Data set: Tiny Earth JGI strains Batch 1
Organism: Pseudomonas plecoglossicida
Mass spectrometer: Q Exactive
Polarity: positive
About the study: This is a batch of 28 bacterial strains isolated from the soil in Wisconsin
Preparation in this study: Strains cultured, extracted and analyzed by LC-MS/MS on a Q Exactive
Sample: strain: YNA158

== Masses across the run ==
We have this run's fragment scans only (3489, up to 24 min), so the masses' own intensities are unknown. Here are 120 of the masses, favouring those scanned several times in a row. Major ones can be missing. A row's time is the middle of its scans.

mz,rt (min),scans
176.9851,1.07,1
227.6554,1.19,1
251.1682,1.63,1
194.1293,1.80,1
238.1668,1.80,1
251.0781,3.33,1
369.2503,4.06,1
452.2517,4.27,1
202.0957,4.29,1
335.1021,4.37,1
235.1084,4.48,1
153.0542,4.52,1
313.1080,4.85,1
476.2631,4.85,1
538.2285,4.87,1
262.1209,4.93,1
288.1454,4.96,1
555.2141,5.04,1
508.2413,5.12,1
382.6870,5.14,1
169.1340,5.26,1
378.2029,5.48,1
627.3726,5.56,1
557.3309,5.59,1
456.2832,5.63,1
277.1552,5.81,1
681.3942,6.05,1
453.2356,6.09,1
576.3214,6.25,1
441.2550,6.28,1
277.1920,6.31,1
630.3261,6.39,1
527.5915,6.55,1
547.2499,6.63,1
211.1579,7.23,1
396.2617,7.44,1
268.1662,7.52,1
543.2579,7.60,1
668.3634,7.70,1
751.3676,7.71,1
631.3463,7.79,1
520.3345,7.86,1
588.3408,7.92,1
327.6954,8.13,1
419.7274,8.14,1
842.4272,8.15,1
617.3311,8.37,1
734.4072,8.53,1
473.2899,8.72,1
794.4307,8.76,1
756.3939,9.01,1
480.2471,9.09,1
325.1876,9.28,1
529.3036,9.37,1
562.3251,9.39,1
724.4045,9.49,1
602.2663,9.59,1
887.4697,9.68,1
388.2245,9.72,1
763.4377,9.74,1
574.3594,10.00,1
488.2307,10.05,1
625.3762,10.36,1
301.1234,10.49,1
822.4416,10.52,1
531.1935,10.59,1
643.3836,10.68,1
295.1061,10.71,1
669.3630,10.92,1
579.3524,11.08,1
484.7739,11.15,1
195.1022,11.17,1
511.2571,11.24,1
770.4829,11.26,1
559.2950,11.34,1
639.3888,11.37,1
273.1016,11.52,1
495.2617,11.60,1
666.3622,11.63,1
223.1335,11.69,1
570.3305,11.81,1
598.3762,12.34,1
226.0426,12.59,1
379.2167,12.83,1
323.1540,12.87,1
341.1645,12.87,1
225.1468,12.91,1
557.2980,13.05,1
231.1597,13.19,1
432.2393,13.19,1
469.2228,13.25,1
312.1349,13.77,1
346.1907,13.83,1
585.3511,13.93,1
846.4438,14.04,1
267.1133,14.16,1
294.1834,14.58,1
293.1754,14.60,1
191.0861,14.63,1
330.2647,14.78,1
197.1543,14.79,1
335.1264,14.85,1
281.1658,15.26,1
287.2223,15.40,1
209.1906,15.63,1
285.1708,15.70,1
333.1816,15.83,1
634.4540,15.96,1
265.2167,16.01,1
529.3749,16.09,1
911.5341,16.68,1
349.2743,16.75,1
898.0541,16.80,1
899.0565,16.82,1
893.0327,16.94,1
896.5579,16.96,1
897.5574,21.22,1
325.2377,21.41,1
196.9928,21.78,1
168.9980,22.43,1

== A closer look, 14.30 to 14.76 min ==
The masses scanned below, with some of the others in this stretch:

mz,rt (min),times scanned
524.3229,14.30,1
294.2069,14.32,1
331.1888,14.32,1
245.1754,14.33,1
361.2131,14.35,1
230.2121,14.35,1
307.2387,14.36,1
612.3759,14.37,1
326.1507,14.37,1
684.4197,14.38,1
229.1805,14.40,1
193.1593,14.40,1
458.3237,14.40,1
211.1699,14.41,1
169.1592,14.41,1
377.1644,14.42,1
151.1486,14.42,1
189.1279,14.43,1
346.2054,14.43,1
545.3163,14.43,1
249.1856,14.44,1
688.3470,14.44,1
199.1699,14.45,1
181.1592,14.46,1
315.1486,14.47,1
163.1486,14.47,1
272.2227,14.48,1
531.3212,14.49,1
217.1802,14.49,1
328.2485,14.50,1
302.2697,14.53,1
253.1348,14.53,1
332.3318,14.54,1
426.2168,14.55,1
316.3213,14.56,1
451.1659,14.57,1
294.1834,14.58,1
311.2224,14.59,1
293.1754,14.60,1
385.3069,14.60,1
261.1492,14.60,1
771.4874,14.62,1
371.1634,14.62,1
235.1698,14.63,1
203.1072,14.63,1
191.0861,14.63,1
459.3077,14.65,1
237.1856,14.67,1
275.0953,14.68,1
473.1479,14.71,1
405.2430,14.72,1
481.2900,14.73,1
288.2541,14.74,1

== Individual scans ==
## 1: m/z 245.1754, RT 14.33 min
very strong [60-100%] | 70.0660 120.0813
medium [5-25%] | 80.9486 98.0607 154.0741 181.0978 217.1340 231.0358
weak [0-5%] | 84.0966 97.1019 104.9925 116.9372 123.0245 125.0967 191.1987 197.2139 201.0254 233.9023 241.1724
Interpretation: Fragments with one fitting formula: 120.0813 C8H10N+. Commonly read as 120.0813 (phenylalanine immonium), though other structures fit. Formula: undetermined. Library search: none.

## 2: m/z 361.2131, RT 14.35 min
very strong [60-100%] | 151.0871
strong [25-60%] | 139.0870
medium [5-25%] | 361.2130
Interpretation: Ion C20H29N2O4+, likely [M+H]+ of C20H28N2O4; structure open. (p = 0.91).
Peaks: 139.0870 C7H11N2O+ | 151.0871 C8H11N2O+ | 361.2130 precursor

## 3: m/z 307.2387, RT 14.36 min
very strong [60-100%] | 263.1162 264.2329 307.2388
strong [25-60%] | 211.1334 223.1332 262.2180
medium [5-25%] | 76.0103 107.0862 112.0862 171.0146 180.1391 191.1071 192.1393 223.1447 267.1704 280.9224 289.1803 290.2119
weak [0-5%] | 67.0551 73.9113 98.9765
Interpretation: Best ion formula, uncertain: C18H31N2O2+.

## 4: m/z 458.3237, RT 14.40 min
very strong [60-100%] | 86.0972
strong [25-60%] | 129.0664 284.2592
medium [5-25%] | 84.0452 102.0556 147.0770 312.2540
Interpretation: Best ion formula, uncertain: C23H44N3O6+. (p = 0.51).
Peaks: 84.0452 C4H6NO+ | 86.0972 C5H12N+ | 102.0556 C4H8NO2+ | 129.0664 C5H9N2O2+ | 147.0770 C5H11N2O3+ | 284.2592 C17H34NO2+ | 312.2540 C18H34NO3+

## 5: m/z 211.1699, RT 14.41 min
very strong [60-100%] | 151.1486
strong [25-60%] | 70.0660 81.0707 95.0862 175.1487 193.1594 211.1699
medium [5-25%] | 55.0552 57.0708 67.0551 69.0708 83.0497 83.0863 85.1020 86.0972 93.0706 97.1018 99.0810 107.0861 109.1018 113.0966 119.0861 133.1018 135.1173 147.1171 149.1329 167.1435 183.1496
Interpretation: The ion is best explained as C13H23O2+.
Peaks: 55.0552 C4H7+ | 57.0708 C4H9+ | 67.0551 C5H7+ | 69.0708 C5H9+ | 81.0707 C6H9+ | 83.0497 C5H7O+ | 83.0863 C6H11+ | 85.1020 C6H13+ | 93.0706 C7H9+ | 95.0862 C7H11+ | 97.1018 C7H13+ | 99.0810 C6H11O+ | 107.0861 C8H11+ | 109.1018 C8H13+ | 113.0966 C7H13O+ (loss of C6H10O) | 133.1018 C10H13+ | 135.1173 C10H15+ (loss of C3H8O2) | 147.1171 C11H15+ | 149.1329 C11H17+ (loss of C2H6O2) | 151.1486 C11H19+ (loss of C2H4O2) | 167.1435 C11H19O+ (loss of C2H4O) | 175.1487 C13H19+ (loss of 2 H2O) | 193.1594 C13H21O+ (loss of H2O) | 211.1699 precursor

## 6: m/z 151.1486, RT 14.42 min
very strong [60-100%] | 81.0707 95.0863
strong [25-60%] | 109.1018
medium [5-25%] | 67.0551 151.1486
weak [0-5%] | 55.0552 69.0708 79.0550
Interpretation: Ion formula C11H19+; adduct and structure open. (p = 1.00).
Peaks: 67.0551 C5H7+ (loss of C6H12) | 69.0708 C5H9+ (loss of C6H10) | 81.0707 C6H9+ (loss of C5H10) | 95.0863 C7H11+ (loss of C4H8) | 109.1018 C8H13+ (loss of C3H6) | 151.1486 precursor

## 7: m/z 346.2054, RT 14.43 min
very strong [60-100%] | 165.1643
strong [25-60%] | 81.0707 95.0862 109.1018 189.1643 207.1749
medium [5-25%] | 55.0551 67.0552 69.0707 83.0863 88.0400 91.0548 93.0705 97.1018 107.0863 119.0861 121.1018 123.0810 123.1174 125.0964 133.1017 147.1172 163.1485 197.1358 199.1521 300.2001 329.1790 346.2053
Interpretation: Ion formula C17H32NO4S+; adduct and structure open. (p = 0.97).
Peaks: 55.0551 C4H7+ | 67.0552 C5H7+ | 69.0707 C5H9+ | 81.0707 C6H9+ | 83.0863 C6H11+ | 88.0400 C3H6NO2+ | 91.0548 C7H7+ | 93.0705 C7H9+ | 95.0862 C7H11+ | 97.1018 C7H13+ | 107.0863 C8H11+ | 109.1018 C8H13+ | 119.0861 C9H11+ | 121.1018 C9H13+ | 123.0810 C8H11O+ | 123.1174 C9H15+ | 125.0964 C8H13O+ | 133.1017 C10H13+ | 147.1172 C11H15+ | 163.1485 C12H19+ | 165.1643 C12H21+ | 189.1643 C14H21+ | 197.1358 C12H21S+ | 199.1521 C12H23S+ | 207.1749 C14H23O+ | 300.2001 C16H30NO2S+ (loss of CH2O2) | 329.1790 C17H29O4S+ (loss of NH3) | 346.2053 precursor

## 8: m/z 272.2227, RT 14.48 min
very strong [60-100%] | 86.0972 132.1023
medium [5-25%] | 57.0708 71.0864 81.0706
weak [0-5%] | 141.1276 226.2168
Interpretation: Ion C15H30NO3+, likely [M+H]+ of C15H29NO3; structure open. (p = 0.99).
Candidates for C15H29NO3 [M+H]+, with the chance of each: Leu-C9:0, CCCCCCCCC(=O)NC(CC(C)C)C(=O)O (in silico): 0.12 | 4-methyl-2-(7-methyloctanoylamino)pentanoic acid, CC(C)CCCCCC(=O)NC(CC(C)C)C(=O)O: 0.04 | not listed: 0.84
Peaks: 57.0708 C4H9+ | 71.0864 C5H11+ | 81.0706 C6H9+ | 86.0972 C5H12N+ | 132.1023 C6H14NO2+ | 141.1276 C9H17O+

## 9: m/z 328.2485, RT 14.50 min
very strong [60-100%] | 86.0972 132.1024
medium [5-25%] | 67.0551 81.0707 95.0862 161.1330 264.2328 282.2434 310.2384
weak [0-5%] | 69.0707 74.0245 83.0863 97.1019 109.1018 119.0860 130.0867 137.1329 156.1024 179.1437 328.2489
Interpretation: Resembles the [M+H]+ spectrum of 3-hydroxydecanoyl leucine (CCCCCCCC(O)CC(=O)NC(CC(C)C)C(=O)O, m/z 302.2326); the precursor differs by +C2H2. (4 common, 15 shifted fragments) That gives C18H33NO4 ([M+H]+). Most simply C2H2 more (two carbons and a double bond), position undetermined.
Peaks: 67.0551 C5H7+ | 69.0707 C5H9+ | 74.0245 C2H4NO2+ | 81.0707 C6H9+ | 83.0863 C6H11+ | 86.0972 C5H12N+ | 95.0862 C7H11+ | 109.1018 C8H13+ | 119.0860 C9H11+ | 130.0867 C6H12NO2+ | 132.1024 C6H14NO2+ | 137.1329 C10H17+ | 156.1024 C8H14NO2+ | 161.1330 C12H17+ | 179.1437 C12H19O+ | 264.2328 C17H30NO+ (loss of CH2O2 + H2O) | 282.2434 C17H32NO2+ (loss of CH2O2) | 310.2384 C18H32NO3+ (loss of H2O) | 328.2489 precursor

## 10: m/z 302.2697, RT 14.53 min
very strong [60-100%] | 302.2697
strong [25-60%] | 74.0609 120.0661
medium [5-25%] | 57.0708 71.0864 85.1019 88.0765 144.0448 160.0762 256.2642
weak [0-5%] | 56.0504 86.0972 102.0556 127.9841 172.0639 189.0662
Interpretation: Ion C17H36NO3+, likely [M+H]+ of C17H35NO3; structure open. (p = 0.98).
Peaks: 56.0504 C3H6N+ | 57.0708 C4H9+ | 71.0864 C5H11+ | 74.0609 C3H8NO+ | 85.1019 C6H13+ | 88.0765 C4H10NO+ | 102.0556 C4H8NO2+ | 120.0661 C4H10NO3+ | 256.2642 C16H34NO+ (loss of CH2O2) | 302.2697 precursor

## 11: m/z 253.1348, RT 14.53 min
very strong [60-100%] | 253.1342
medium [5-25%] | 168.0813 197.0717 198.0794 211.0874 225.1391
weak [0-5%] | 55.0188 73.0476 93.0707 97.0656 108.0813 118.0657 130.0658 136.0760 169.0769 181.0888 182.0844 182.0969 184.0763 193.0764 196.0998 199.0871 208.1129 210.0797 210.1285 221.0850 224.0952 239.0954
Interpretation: Precursor loses CO to 225.1391, C3H6 to 211.0874, CH3NO to 208.1129, C4H8 to 197.0717. Ranked ion formulas (unconfirmed): C16H17N2O+, score 0.85. If right, neutral C16H16N2O, [M+H]+. If C16H17N2O+: assigned ions: 225.1391 C15H17N2+, 211.0874 C13H11N2O+, 210.1285 C15H16N+, 208.1129 C15H14N+, 199.0871 C12H11N2O+, 197.0717 C12H9N2O+, 193.0764 C13H9N2+, 184.0763 C12H10NO+, 182.0969 C13H12N+, 169.0769 C11H9N2+, 168.0813 C12H10N+, 136.0760 C8H10NO+, 130.0658 C9H8N+, 118.0657 C8H8N+, 108.0813 C7H10N+, 97.0656 C6H9O+, 55.0188 C3H3O+. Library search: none.

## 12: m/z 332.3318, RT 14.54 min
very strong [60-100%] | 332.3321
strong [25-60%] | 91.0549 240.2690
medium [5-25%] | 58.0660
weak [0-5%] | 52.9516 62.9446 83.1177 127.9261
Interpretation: [M]+ of C23H42N: Benzyl-dimethyl-tetradecylammonium, CCCCCCCCCCCCCC[N+](C)(C)Cc1ccccc1, or an isomer much like it. (p = 0.96). Likely class: Benzene and substituted derivatives.
Peaks: 58.0660 C3H8N+ | 91.0549 C7H7+ | 240.2690 C16H34N+ (loss of C7H8) | 332.3321 precursor

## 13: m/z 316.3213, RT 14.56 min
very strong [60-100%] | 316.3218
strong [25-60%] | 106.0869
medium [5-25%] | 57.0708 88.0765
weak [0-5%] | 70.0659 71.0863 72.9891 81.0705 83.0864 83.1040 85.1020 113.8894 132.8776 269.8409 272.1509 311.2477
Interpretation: Ion formula C19H42NO2+; adduct and structure open. (p = 1.00).
Peaks: 57.0708 C4H9+ | 71.0863 C5H11+ | 81.0705 C6H9+ | 83.0864 C6H11+ | 85.1020 C6H13+ | 316.3218 precursor

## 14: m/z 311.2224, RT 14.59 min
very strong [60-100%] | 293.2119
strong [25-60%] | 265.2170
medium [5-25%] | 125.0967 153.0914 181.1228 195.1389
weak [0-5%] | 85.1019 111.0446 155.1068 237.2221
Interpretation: Ion formula C18H31O4+; adduct and structure open. (p = 1.00).
Peaks: 85.1019 C6H13+ | 111.0446 C6H7O2+ | 125.0967 C8H13O+ | 153.0914 C9H13O2+ | 181.1228 C11H17O2+ | 195.1389 C12H19O2+ | 237.2221 C16H29O+ (loss of C2H2O3) | 265.2170 C17H29O2+ (loss of CH2O2) | 293.2119 C18H29O3+ (loss of H2O)

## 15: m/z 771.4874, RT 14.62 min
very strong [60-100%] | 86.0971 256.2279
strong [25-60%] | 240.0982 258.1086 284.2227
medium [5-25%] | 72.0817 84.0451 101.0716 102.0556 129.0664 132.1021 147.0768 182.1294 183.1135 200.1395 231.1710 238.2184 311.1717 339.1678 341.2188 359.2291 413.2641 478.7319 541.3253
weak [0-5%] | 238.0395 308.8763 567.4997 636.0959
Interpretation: Fragments with one fitting formula: 147.0768 C5H11N2O3+, 132.1021 C6H14NO2+, 129.0664 C5H9N2O2+, 102.0556 C4H8NO2+, 101.0716 C4H9N2O+, 86.0971 C5H12N+, 84.0451 C4H6NO+. Commonly read as 86.0971 (leucine or isoleucine immonium), 84.0451 (glutamate or glutamine fragment), though other structures fit. Formula: undetermined. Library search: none.

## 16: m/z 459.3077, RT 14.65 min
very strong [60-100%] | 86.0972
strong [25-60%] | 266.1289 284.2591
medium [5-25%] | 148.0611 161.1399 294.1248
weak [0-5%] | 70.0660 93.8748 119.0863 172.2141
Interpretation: Ion C23H43N2O7+, likely [M+H]+ of C23H42N2O7; structure open. (p = 0.96).
Peaks: 70.0660 C4H8N+ | 86.0972 C5H12N+ | 119.0863 C9H11+ | 148.0611 C5H10NO4+ | 284.2591 C17H34NO2+

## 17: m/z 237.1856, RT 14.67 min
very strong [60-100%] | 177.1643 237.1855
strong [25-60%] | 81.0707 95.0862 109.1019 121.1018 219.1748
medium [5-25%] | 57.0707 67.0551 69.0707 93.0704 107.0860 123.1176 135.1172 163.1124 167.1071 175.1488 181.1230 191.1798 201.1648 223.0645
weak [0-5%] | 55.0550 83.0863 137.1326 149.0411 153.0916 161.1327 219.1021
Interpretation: Ion formula C15H25O2+; adduct and structure open. (p = 1.00).
Peaks: 55.0550 C4H7+ | 57.0707 C4H9+ | 67.0551 C5H7+ | 69.0707 C5H9+ | 81.0707 C6H9+ | 83.0863 C6H11+ | 93.0704 C7H9+ | 95.0862 C7H11+ | 107.0860 C8H11+ | 109.1019 C8H13+ | 121.1018 C9H13+ | 123.1176 C9H15+ | 135.1172 C10H15+ | 137.1326 C10H17+ | 153.0916 C9H13O2+ (loss of C6H12) | 163.1124 C11H15O+ (loss of C4H10O) | 167.1071 C10H15O2+ (loss of C5H10) | 175.1488 C13H19+ (loss of C2H6O2) | 177.1643 C13H21+ (loss of C2H4O2) | 181.1230 C11H17O2+ (loss of C4H8) | 191.1798 C14H23+ (loss of CH2O2) | 201.1648 C15H21+ (loss of 2 H2O) | 219.1748 C15H23O+ (loss of H2O) | 237.1855 precursor

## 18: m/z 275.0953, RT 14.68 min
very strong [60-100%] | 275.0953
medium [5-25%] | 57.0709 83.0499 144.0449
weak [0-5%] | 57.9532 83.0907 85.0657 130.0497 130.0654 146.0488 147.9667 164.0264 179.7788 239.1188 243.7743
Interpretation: Ion C15H16ClN2O+, likely [M+H]+ of C15H15ClN2O; structure open. (p = 0.70).
Peaks: 57.0709 C4H9+ | 83.0499 C5H7O+ | 85.0657 C5H9O+ | 130.0654 C9H8N+ | 144.0449 C9H6NO+ | 164.0264 C9H7ClN+ | 239.1188 C15H15N2O+ (loss of HCl) | 275.0953 precursor

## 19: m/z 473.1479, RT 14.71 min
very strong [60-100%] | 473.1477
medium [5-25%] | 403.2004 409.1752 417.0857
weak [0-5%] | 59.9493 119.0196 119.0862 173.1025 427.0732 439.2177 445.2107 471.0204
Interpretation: Precursor loses C4H8 to 417.0857. Fragments with one fitting formula: 119.0862 C9H11+. Formula: undetermined. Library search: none.

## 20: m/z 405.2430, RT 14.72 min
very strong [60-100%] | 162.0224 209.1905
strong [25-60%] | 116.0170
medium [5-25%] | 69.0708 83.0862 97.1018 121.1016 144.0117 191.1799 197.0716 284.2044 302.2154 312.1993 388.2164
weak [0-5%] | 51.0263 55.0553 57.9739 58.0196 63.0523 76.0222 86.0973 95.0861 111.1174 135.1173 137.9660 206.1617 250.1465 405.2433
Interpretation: Best ion formula, uncertain: C19H37N2O5S+. (p = 0.69). Likely class: Carboxylic acids and derivatives.
Candidates for C19H36N2O5S [M+H]+, with the chance of each: CCCCCCCCCCCC(O)CC(=O)NC(CS)C(=O)NCC(=O)O (in silico): 0.16 | not listed: 0.84
Peaks: 69.0708 C5H9+ | 83.0862 C6H11+ | 95.0861 C7H11+ | 97.1018 C7H13+ | 116.0170 C4H6NOS+ | 121.1016 C9H13+ | 135.1173 C10H15+ | 144.0117 C5H6NO2S+ | 162.0224 C5H8NO3S+ | 191.1799 C14H23+ | 209.1905 C14H25O+ | 284.2044 C16H30NOS+ | 302.2154 C16H32NO2S+ | 388.2164 C19H34NO5S+ (loss of NH3) | 405.2433 precursor

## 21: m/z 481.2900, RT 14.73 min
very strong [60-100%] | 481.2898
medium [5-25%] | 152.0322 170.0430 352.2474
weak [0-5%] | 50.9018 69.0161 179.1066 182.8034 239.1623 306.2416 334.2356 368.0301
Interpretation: Appears at about the same time as scan 16, and together they fit one molecule, C23H42N2O7, as [M+H]+ there and [M+Na]+ here. The ion is then C23H42N2NaO7+.
Peaks: 152.0322 C5H7NNaO3+ | 170.0430 C5H9NNaO4+ | 179.1066 C11H15O2+ | 239.1623 C12H24NaO3+ | 306.2416 C17H33NNaO2+ | 334.2356 C18H33NNaO3+ | 352.2474 C18H35NNaO4+ | 481.2898 precursor

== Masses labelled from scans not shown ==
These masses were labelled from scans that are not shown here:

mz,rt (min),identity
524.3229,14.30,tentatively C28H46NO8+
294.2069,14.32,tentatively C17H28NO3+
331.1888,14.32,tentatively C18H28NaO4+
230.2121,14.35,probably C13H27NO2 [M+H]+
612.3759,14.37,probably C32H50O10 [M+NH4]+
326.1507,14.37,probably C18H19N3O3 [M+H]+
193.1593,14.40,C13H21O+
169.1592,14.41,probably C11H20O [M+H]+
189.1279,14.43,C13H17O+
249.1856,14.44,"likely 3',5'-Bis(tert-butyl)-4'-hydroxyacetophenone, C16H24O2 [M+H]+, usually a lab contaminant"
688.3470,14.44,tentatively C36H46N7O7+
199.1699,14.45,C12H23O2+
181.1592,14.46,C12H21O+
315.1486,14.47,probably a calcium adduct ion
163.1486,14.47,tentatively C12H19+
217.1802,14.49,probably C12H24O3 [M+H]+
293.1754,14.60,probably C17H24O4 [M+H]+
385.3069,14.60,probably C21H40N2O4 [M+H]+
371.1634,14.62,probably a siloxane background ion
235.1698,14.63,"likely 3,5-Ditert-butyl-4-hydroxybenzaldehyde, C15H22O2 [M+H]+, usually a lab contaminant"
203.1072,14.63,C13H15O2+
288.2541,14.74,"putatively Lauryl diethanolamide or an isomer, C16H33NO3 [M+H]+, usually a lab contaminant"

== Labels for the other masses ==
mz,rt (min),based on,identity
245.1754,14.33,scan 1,unknown
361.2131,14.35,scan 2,probably C20H28N2O4 [M+H]+
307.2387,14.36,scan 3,tentatively C18H31N2O2+
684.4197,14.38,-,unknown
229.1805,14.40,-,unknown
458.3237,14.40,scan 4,tentatively C23H44N3O6+
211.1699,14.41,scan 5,C13H23O2+
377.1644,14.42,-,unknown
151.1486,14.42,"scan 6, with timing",probably [M+H-H2O]+ of the molecule that gives 169.1592 (C11H20O)
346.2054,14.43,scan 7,C17H32NO4S+
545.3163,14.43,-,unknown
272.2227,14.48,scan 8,probably C15H29NO3 [M+H]+
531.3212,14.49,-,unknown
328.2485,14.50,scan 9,probably C18H33NO4 [M+H]+
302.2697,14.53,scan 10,probably C17H35NO3 [M+H]+
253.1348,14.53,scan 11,unknown
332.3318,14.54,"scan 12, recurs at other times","Benzyl-dimethyl-tetradecylammonium or an isomer, C23H42N [M]+, usually a lab contaminant (perhaps background, or a peak's tail)"
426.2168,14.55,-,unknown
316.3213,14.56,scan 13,C19H42NO2+
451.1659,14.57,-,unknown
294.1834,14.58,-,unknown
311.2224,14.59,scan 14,C18H31O4+
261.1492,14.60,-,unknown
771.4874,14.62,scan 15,unknown
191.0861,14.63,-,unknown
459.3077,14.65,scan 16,probably C23H42N2O7 [M+H]+
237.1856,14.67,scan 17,C15H25O2+
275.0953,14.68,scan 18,probably C15H15ClN2O [M+H]+
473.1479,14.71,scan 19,unknown
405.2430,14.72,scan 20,tentatively C19H37N2O5S+
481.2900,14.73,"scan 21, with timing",probably [M+Na]+ of the molecule that gives 459.3077 (C23H42N2O7)

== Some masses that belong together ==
- At 14.41 min, 2 masses probably come from one molecule, C11H20O: 169.1592 [M+H]+ and 151.1486 [M+H-H2O]+.
- At 14.65 min, 2 masses probably come from one molecule, C23H42N2O7: 459.3077 [M+H]+ and 481.2900 [M+Na]+.